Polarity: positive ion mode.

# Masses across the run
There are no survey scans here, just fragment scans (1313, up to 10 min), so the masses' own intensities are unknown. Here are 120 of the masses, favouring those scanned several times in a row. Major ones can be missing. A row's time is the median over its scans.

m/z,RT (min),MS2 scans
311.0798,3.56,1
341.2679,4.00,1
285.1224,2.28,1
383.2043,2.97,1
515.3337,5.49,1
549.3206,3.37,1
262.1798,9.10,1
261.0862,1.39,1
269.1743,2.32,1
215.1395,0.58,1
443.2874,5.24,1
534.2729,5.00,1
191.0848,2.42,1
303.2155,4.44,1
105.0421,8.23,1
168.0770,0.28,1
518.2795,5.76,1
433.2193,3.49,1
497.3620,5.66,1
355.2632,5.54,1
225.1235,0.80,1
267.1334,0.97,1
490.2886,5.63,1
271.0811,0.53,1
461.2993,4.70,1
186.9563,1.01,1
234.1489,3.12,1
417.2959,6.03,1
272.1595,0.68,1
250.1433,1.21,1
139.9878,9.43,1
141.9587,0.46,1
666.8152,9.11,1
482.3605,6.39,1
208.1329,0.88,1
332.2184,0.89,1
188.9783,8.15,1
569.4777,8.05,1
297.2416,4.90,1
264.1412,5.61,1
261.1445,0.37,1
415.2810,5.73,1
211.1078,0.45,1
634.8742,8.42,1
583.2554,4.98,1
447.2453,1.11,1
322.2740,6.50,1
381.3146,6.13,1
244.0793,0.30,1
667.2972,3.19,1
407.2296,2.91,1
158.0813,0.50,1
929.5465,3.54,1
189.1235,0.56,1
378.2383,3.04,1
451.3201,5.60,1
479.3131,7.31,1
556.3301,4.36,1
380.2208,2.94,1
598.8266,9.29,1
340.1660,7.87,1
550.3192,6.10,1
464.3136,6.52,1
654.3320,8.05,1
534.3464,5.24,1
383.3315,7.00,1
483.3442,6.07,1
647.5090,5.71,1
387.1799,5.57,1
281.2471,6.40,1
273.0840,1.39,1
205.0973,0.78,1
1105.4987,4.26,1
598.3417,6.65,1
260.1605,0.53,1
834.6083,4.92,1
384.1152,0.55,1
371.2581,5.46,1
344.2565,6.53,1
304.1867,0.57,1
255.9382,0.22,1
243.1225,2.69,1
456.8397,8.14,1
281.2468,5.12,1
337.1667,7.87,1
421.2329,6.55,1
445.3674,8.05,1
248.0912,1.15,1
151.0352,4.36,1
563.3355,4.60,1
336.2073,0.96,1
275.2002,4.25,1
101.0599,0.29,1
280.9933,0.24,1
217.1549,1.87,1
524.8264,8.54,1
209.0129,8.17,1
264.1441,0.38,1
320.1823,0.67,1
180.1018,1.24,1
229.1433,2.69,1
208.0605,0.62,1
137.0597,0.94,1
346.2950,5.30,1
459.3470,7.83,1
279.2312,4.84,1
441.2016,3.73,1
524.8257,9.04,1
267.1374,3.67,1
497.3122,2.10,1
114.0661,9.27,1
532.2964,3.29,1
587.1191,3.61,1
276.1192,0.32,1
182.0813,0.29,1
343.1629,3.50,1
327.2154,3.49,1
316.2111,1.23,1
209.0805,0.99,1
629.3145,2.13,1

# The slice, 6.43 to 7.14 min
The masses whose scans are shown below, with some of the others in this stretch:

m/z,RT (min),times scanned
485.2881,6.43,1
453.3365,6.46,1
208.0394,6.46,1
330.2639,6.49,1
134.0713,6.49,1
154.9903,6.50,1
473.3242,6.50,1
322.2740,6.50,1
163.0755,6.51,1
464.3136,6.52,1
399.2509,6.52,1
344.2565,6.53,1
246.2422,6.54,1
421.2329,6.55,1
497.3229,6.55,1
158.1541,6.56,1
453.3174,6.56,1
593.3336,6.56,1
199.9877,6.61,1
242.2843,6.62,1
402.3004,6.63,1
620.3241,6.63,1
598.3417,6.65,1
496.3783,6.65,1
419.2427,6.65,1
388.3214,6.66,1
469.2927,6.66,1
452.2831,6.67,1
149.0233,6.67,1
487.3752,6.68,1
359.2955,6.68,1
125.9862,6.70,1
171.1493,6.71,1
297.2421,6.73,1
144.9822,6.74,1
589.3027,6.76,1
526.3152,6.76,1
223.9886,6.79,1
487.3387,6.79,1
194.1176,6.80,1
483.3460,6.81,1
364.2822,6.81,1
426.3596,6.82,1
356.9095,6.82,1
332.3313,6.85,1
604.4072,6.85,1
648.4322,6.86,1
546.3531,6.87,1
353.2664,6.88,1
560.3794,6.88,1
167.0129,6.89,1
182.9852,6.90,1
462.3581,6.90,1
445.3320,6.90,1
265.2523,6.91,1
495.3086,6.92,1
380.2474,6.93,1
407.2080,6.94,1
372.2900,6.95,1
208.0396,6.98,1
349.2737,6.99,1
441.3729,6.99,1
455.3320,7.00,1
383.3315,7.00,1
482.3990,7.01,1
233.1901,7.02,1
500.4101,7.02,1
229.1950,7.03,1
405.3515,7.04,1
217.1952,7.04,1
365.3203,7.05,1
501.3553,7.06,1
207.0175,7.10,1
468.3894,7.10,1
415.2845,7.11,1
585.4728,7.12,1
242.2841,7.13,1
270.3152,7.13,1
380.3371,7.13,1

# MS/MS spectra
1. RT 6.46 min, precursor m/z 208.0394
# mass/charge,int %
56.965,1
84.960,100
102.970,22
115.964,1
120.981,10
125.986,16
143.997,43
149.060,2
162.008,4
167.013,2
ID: Probably not a sample metabolite as such: calcium adduct ion, CaC7H10N3O2+. (p = 0.80)

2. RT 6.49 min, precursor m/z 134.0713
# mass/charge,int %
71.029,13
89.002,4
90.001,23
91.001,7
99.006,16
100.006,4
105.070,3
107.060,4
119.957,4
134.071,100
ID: Composition C7H8N3+; not identified further. A better scan would help confirm this.

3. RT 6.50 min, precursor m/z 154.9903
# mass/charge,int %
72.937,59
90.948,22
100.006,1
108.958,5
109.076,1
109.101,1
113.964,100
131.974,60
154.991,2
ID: Likely inorganic or metal-containing ion. (p = 0.80)

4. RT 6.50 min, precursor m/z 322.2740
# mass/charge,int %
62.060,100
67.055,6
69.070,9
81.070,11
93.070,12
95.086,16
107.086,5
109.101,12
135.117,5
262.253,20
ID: Tentatively the lipid NAE 18:3 (C20H35NO2, [M+H]+). (p = 0.94).
Peaks: 62.060 C2H8NO+; 67.055 C5H7+; 69.070 C5H9+; 81.070 C6H9+; 93.070 C7H9+; 95.086 C7H11+; 107.086 C8H11+; 109.101 C8H13+; 135.117 C10H15+; 262.253 C18H32N+

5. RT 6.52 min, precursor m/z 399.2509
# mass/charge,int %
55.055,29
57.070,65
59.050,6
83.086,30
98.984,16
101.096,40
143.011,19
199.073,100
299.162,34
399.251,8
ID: Likely Tri(butoxyethyl)phosphate, CCCCOCCOP(=O)(OCCOCCCC)OCCOCCCC (C18H39O7P, [M+H]+). (p = 0.86). Class: Organic phosphoric acids and derivatives.
Chance of each structure for C18H39O7P [M+H]+: Tri(butoxyethyl)phosphate, CCCCOCCOP(=O)(OCCOCCCC)OCCOCCCC 86%; something else 14%
Peaks: 55.055 C4H7+; 57.070 C4H9+ (*CCCC); 59.050 C3H7O+; 83.086 C6H11+; 98.984 H4O4P+; 101.096 C6H13O+ (*CCOCCCC); 143.011 C2H8O5P+; 199.073 C6H16O5P+; 299.162 C12H28O6P+ (*OP(=O)(OCCOCCCC)OCCOCCCC); 399.251 C18H40O7P+ (precursor)

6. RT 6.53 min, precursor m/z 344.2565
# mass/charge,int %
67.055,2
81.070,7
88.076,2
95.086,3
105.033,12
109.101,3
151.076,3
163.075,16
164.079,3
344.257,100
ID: Elutes with scan 4, and together they fit one molecule, C20H35NO2, as [M+H]+ there and [M+Na]+ here. That would make the ion C20H35NNaO2+.
Peaks: 67.055 C5H7+; 81.070 C6H9+; 88.076 C4H10NO+; 95.086 C7H11+; 105.033 C7H5O+; 109.101 C8H13+; 151.076 C9H11O2+; 163.075 C10H11O2+; 344.257 C20H35NNaO2+ (precursor)

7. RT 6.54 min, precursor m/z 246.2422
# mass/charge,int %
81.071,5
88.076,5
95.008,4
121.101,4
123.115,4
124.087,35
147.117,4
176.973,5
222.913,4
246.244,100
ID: Tentative composition C14H32NO2+.

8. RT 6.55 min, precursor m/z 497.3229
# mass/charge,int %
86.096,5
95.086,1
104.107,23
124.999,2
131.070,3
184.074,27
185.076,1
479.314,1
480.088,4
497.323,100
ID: Fragments with one fitting formula: 131.070 C6H11O3+, 104.107 C5H14NO+, 86.096 C5H12N+. Commonly read as 104.107 (choline), though other structures fit. Formula: undetermined. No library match.

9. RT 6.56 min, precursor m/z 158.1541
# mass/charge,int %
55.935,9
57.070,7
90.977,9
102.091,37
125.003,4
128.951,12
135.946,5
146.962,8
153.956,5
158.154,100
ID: Likely formula C9H19NO ([M+H]+, ion C9H20NO+).

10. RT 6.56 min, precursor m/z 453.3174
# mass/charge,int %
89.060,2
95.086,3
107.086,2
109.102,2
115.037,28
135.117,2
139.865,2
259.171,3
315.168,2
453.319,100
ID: Likely formula C24H46O6 ([M+Na]+, ion C24H46NaO6+). A better scan would help confirm this. (p = 0.89).
Peaks: 95.086 C7H11+; 107.086 C8H11+; 109.102 C8H13+; 115.037 C3H8NaO3+; 135.117 C10H15+; 453.319 C24H46NaO6+ (precursor)

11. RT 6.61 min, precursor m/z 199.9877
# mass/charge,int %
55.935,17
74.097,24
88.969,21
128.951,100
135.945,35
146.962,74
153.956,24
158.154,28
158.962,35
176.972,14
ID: Likely inorganic or metal-containing ion. (p = 0.80)

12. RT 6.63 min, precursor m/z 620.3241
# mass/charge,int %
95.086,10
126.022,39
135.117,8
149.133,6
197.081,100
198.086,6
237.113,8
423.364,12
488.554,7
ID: Fragments with one fitting formula: 149.133 C11H17+, 135.117 C10H15+, 95.086 C7H11+. Formula: undetermined. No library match.

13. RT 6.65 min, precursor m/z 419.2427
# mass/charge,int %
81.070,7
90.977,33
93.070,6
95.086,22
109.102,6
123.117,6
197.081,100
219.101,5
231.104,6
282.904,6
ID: Likely formula C24H34O6 ([M+H]+, ion C24H35O6+). (p = 0.71).
Peaks: 81.070 C6H9+; 93.070 C7H9+; 95.086 C7H11+; 109.102 C8H13+; 123.117 C9H15+; 197.081 C10H13O4+; 219.101 C13H15O3+

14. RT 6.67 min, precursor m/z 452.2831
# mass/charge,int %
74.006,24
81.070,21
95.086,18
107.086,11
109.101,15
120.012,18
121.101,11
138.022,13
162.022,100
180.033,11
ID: Tentatively CC(=O)NC(CS(=O)CC=C(C)CCC=C(C)CCC=C(C)CCC=C(C)C)C(=O)O (C25H41NO4S, [M+H]+). (p = 0.53).
Chance of each structure for C25H41NO4S [M+H]+: CC(=O)NC(CS(=O)CC=C(C)CCC=C(C)CCC=C(C)CCC=C(C)C)C(=O)O 53%; something else 47%
Peaks: 74.006 C2H4NS+; 81.070 C6H9+; 95.086 C7H11+; 107.086 C8H11+; 109.101 C8H13+; 120.012 C3H6NO2S+; 121.101 C9H13+; 138.022 C3H8NO3S+; 162.022 C5H8NO3S+; 180.033 C5H10NO4S+

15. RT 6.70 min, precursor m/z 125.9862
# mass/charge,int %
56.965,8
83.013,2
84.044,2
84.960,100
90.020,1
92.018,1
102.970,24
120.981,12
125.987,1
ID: Probably not a sample metabolite as such: calcium adduct ion, CaC3H4NO2+. (p = 0.65)

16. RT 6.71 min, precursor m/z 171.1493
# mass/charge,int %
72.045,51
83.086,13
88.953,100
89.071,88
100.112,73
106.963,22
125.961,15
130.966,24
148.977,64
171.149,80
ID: Likely formula C9H18N2O ([M+H]+, ion C9H19N2O+).

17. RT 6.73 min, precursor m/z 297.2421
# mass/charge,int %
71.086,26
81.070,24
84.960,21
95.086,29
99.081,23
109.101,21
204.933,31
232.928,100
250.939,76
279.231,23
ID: Composition C18H33O3+; not identified further. Much of the strong signal is not assigned to this ion.

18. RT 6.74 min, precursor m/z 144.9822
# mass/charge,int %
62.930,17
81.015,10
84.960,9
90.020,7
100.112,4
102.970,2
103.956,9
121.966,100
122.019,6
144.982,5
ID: Likely inorganic or metal-containing ion. (p = 0.80)

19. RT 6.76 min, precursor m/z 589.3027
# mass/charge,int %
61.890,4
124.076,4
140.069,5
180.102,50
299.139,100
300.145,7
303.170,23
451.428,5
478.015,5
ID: [M+H]+ of C33H40N4O6; a weak lead is C=CC1=C(C)C(Cc2[nH]c(Cc3[nH]c(C=C4NC(=O)C(C)=C4CC)c(C)c3CCC(=O)O)c(CCC(=O)O)c2C)NC1=O or something close to it. (p = 0.51). Class: Tetrapyrroles and derivatives.
Peaks: 124.076 C7H10NO+; 180.102 C10H14NO2+; 299.139 C17H19N2O3+; 300.145 C14H22NO6+; 303.170 C17H23N2O3+

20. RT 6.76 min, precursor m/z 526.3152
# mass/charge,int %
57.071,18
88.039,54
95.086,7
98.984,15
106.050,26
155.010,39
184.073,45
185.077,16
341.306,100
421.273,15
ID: Tentatively the lipid LPS 18:0 (C24H48NO9P, [M+H]+). (p = 0.91).
Peaks: 57.071 C4H9+; 88.039 C3H6NO2+; 95.086 C7H11+; 98.984 H4O4P+; 106.050 C3H8NO3+; 155.010 C3H8O5P+; 184.073 C5H15NO4P+; 341.306 C21H41O3+; 421.273 C21H42O6P+

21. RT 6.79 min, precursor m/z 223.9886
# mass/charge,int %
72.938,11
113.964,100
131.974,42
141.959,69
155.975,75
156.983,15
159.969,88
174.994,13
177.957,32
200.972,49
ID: Likely inorganic or metal-containing ion. (p = 0.80)

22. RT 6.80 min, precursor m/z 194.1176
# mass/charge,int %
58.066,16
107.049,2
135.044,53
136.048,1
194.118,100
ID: Tentatively (4-carboxyphenyl)methyl-trimethylazanium, C[N+](C)(C)Cc1ccc(C(=O)O)cc1 (C11H16NO2, [M]+). (p = 0.58).
Chance of each structure for C11H16NO2 [M]+: (4-carboxyphenyl)methyl-trimethylazanium, C[N+](C)(C)Cc1ccc(C(=O)O)cc1 58%; (3-carboxyphenyl)methyl-trimethylazanium, C[N+](C)(C)Cc1cccc(C(=O)O)c1 6%; something else 36%
Peaks: 58.066 C3H8N+; 107.049 C7H7O+; 135.044 C8H7O2+; 194.118 C11H16NO2+ (precursor)

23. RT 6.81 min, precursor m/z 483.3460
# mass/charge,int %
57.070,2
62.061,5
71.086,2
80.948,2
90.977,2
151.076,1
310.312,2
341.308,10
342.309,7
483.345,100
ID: Tentative composition C31H47O4+. A better scan would help confirm this.

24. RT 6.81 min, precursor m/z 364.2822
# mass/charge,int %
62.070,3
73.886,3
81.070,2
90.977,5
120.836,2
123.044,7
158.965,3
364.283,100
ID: Composition C20H39NNaO3+; not identified further. This ion alone may not settle the call.

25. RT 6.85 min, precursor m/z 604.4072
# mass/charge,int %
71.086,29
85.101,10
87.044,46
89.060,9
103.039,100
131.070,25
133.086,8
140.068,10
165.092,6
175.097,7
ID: Tentatively CCCCCCCCCc1ccc(OCCOCCOCCOCCOCCOCCOCCOCC(=O)O)cc1 (C31H54O10, [M+NH4]+). (p = 0.50). Class: Phenol ethers.
Chance of each structure for C31H54O10 [M+NH4]+: CCCCCCCCCc1ccc(OCCOCCOCCOCCOCCOCCOCCOCC(=O)O)cc1 50%; CCC(C)CCC(CC)c1ccc(OCCOCCOCCOCCOCCOCCOCCOCC(=O)O)cc1 7%; something else 43%
Peaks: 71.086 C5H11+; 85.101 C6H13+; 87.044 C4H7O2+; 89.060 C4H9O2+; 103.039 C4H7O3+; 131.070 C6H11O3+; 133.086 C6H13O3+; 165.092 C10H13O2+; 175.097 C8H15O4+

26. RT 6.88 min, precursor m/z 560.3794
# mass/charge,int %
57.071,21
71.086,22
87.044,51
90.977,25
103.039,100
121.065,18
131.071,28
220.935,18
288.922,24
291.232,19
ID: Tentatively CCCCCCCCCc1ccc(OCCOCCOCCOCCOCCOCCOCC(=O)O)cc1 (C29H50O9, [M+NH4]+). (p = 0.69). Class: Phenol ethers.
Chance of each structure for C29H50O9 [M+NH4]+: CCCCCCCCCc1ccc(OCCOCCOCCOCCOCCOCCOCC(=O)O)cc1 69%; CCC(C)CCC(CC)c1ccc(OCCOCCOCCOCCOCCOCCOCC(=O)O)cc1 3%; something else 28%
Peaks: 57.071 C4H9+; 71.086 C5H11+; 87.044 C4H7O2+; 103.039 C4H7O3+; 121.065 C8H9O+; 131.071 C6H11O3+; 291.232 C19H31O2+

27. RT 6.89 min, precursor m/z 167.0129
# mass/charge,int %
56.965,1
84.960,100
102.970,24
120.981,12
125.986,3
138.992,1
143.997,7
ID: Likely inorganic or metal-containing ion. (p = 0.80)

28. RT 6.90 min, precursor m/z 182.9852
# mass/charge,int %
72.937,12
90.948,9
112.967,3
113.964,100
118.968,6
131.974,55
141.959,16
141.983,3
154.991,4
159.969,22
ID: Likely inorganic or metal-containing ion. (p = 0.80)

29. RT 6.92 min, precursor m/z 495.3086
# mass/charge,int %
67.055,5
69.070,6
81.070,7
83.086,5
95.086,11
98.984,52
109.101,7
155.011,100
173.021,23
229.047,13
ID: Likely formula C24H47O8P ([M+H]+, ion C24H48O8P+). (p = 0.99). Class: Glycerophospholipids.
Peaks: 67.055 C5H7+; 69.070 C5H9+; 81.070 C6H9+; 83.086 C6H11+; 95.086 C7H11+; 98.984 H4O4P+; 109.101 C8H13+; 155.011 C3H8O5P+; 173.021 C3H10O6P+; 229.047 C6H14O7P+

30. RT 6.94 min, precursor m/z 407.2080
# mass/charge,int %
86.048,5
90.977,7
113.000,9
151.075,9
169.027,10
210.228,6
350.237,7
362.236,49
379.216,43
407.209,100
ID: Tentative composition C23H27N4O3+. A better scan would help confirm this.

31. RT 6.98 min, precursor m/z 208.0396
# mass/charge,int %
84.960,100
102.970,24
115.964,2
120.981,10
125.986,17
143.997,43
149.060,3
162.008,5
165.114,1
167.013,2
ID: Probably not a sample metabolite as such: calcium adduct ion, CaC7H10N3O2+. (p = 0.80)

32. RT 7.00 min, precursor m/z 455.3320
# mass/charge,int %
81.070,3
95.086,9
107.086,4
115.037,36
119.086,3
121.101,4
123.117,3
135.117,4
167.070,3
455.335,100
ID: Tentative composition C24H48NaO6+. (p = 0.70).
Peaks: 81.070 C6H9+; 95.086 C7H11+; 107.086 C8H11+; 115.037 C3H8NaO3+; 119.086 C9H11+; 121.101 C9H13+; 123.117 C9H15+; 135.117 C10H15+; 167.070 C9H11O3+; 455.335 C24H48NaO6+ (precursor)

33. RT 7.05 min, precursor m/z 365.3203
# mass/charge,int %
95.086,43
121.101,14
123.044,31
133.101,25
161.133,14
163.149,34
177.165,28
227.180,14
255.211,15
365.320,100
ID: Tentative composition C27H41+. (p = 0.53).
Chance of each structure for C27H40 [M+H]+: CCC=C=C(C)C1CCC2C3CC=C4CC=C(C)CCC4(C)C3CCC12C 5%; C=C(C)C=CC=C(C)C1=CCC2C3CCC4CCCCC4(C)C3CCC12C 5%; something else 90%
Peaks: 95.086 C7H11+; 121.101 C9H13+; 133.101 C10H13+; 161.133 C12H17+; 163.149 C12H19+; 177.165 C13H21+; 227.180 C17H23+; 255.211 C19H27+; 365.320 C27H41+ (precursor)

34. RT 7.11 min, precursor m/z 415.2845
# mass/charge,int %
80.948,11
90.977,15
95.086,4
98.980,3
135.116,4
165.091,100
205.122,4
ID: Tentatively 11'-Carboxy-alpha-tocotrienol, CC(=CCCC1(C)CCc2c(C)c(O)c(C)c(C)c2O1)CCC=C(C)CCC(=O)O (C26H38O4, [M+H]+). (p = 0.51).
Chance of each structure for C26H38O4 [M+H]+: 11'-Carboxy-alpha-tocotrienol, CC(=CCCC1(C)CCc2c(C)c(O)c(C)c(C)c2O1)CCC=C(C)CCC(=O)O 51%; something else 49%
Peaks: 165.091 C10H13O2+

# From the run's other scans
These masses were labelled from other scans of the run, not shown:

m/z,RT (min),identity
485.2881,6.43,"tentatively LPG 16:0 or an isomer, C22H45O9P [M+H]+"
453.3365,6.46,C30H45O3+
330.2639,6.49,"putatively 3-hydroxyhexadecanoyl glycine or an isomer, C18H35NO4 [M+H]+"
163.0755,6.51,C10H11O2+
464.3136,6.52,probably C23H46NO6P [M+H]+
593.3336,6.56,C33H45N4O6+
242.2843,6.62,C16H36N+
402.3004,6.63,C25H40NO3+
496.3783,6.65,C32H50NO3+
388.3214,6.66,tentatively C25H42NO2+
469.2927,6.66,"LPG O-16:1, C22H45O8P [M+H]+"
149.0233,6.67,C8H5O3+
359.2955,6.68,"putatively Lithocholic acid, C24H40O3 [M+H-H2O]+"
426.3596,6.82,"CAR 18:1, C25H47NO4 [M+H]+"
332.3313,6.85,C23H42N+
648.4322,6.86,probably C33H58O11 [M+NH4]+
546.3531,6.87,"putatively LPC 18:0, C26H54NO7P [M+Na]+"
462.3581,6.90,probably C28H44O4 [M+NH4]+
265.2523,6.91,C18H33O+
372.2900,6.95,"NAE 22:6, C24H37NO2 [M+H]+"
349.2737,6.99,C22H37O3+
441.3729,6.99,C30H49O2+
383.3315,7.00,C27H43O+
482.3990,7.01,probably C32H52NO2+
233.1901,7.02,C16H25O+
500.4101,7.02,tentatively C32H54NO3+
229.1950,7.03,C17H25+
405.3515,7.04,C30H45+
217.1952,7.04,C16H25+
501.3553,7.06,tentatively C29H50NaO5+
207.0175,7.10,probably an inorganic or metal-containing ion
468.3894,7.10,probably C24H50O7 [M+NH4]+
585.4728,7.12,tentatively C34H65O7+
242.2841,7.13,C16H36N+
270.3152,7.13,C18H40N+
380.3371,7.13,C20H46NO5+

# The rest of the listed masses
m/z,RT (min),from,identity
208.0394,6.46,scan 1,probably a calcium adduct ion
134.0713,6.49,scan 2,probably C7H8N3+
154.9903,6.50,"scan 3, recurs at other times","probably an inorganic or metal-containing ion (perhaps background, or a peak's tail)"
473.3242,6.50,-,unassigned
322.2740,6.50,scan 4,"tentatively NAE 18:3, C20H35NO2 [M+H]+"
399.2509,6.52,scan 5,"likely Tri(butoxyethyl)phosphate, C18H39O7P [M+H]+, usually a lab contaminant"
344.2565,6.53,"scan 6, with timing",probably [M+Na]+ of the molecule that gives 322.2740 (tentatively NAE 18:3)
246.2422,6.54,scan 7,tentatively C14H32NO2+
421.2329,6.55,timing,"probably [M+Na]+ of the molecule that gives 399.2509 (likely Tri(butoxyethyl)phosphate), usually a lab contaminant"
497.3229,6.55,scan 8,unassigned
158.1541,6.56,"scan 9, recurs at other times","probably C9H19NO [M+H]+ (perhaps background, or a peak's tail)"
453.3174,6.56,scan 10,probably C24H46O6 [M+Na]+
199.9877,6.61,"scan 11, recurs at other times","probably an inorganic or metal-containing ion (perhaps background, or a peak's tail)"
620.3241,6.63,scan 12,unassigned
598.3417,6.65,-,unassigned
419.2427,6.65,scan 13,probably C24H34O6 [M+H]+
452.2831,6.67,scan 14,"tentatively CC(=O)NC(CS(=O)CC=C(C)CCC=C(C)CCC=C(C)CCC=C(C)C)C(=O)O, C25H41NO4S [M+H]+"
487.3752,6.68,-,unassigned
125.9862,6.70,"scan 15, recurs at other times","probably a calcium adduct ion (perhaps background, or a peak's tail)"
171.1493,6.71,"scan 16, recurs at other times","probably C9H18N2O [M+H]+ (perhaps background, or a peak's tail)"
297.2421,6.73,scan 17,probably C18H33O3+ (the spectrum may be mixed)
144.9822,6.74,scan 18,probably an inorganic or metal-containing ion
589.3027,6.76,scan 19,"tentatively C=CC1=C(C)C(Cc2[nH]c(Cc3[nH]c(C=C4NC(=O)C(C)=C4CC)c(C)c3CCC(=O)O)c(CCC(=O)O)c2C)NC1=O or an isomer, C33H40N4O6 [M+H]+"
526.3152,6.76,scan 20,"tentatively LPS 18:0, C24H48NO9P [M+H]+"
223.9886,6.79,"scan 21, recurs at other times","probably an inorganic or metal-containing ion (perhaps background, or a peak's tail)"
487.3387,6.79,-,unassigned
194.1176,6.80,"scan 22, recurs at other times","tentatively (4-carboxyphenyl)methyl-trimethylazanium, C11H16NO2 [M]+, usually a lab contaminant (perhaps background, or a peak's tail)"
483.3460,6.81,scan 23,tentatively C31H47O4+
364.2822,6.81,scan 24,probably C20H39NNaO3+
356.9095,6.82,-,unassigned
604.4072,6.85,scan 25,"tentatively CCCCCCCCCc1ccc(OCCOCCOCCOCCOCCOCCOCCOCC(=O)O)cc1, C31H54O10 [M+NH4]+, usually a lab contaminant"
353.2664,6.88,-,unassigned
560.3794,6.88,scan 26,"tentatively CCCCCCCCCc1ccc(OCCOCCOCCOCCOCCOCCOCC(=O)O)cc1, C29H50O9 [M+NH4]+, usually a lab contaminant"
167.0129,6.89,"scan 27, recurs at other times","probably an inorganic or metal-containing ion (perhaps background, or a peak's tail)"
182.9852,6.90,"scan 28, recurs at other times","probably an inorganic or metal-containing ion (perhaps background, or a peak's tail)"
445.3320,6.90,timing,probably [M+H]+ of the molecule that gives 462.3581 (C28H44O4)
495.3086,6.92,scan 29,probably C24H47O8P [M+H]+
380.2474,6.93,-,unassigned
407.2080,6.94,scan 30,tentatively C23H27N4O3+
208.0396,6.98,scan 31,probably a calcium adduct ion
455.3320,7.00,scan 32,tentatively C24H48NaO6+
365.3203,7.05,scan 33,tentatively C27H41+
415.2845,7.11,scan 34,"tentatively 11'-Carboxy-alpha-tocotrienol, C26H38O4 [M+H]+"

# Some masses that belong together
- At 6.50 min, 2 masses probably come from one molecule, tentatively NAE 18:3 (C20H35NO2): 322.2740 [M+H]+ and 344.2565 [M+Na]+.
- At 6.52 min, 2 masses probably come from one molecule, likely Tri(butoxyethyl)phosphate (C18H39O7P), usually a lab contaminant: 399.2509 [M+H]+ and 421.2329 [M+Na]+.
- At 6.90 min, 2 masses probably come from one molecule, C28H44O4: 462.3581 [M+NH4]+ and 445.3320 [M+H]+.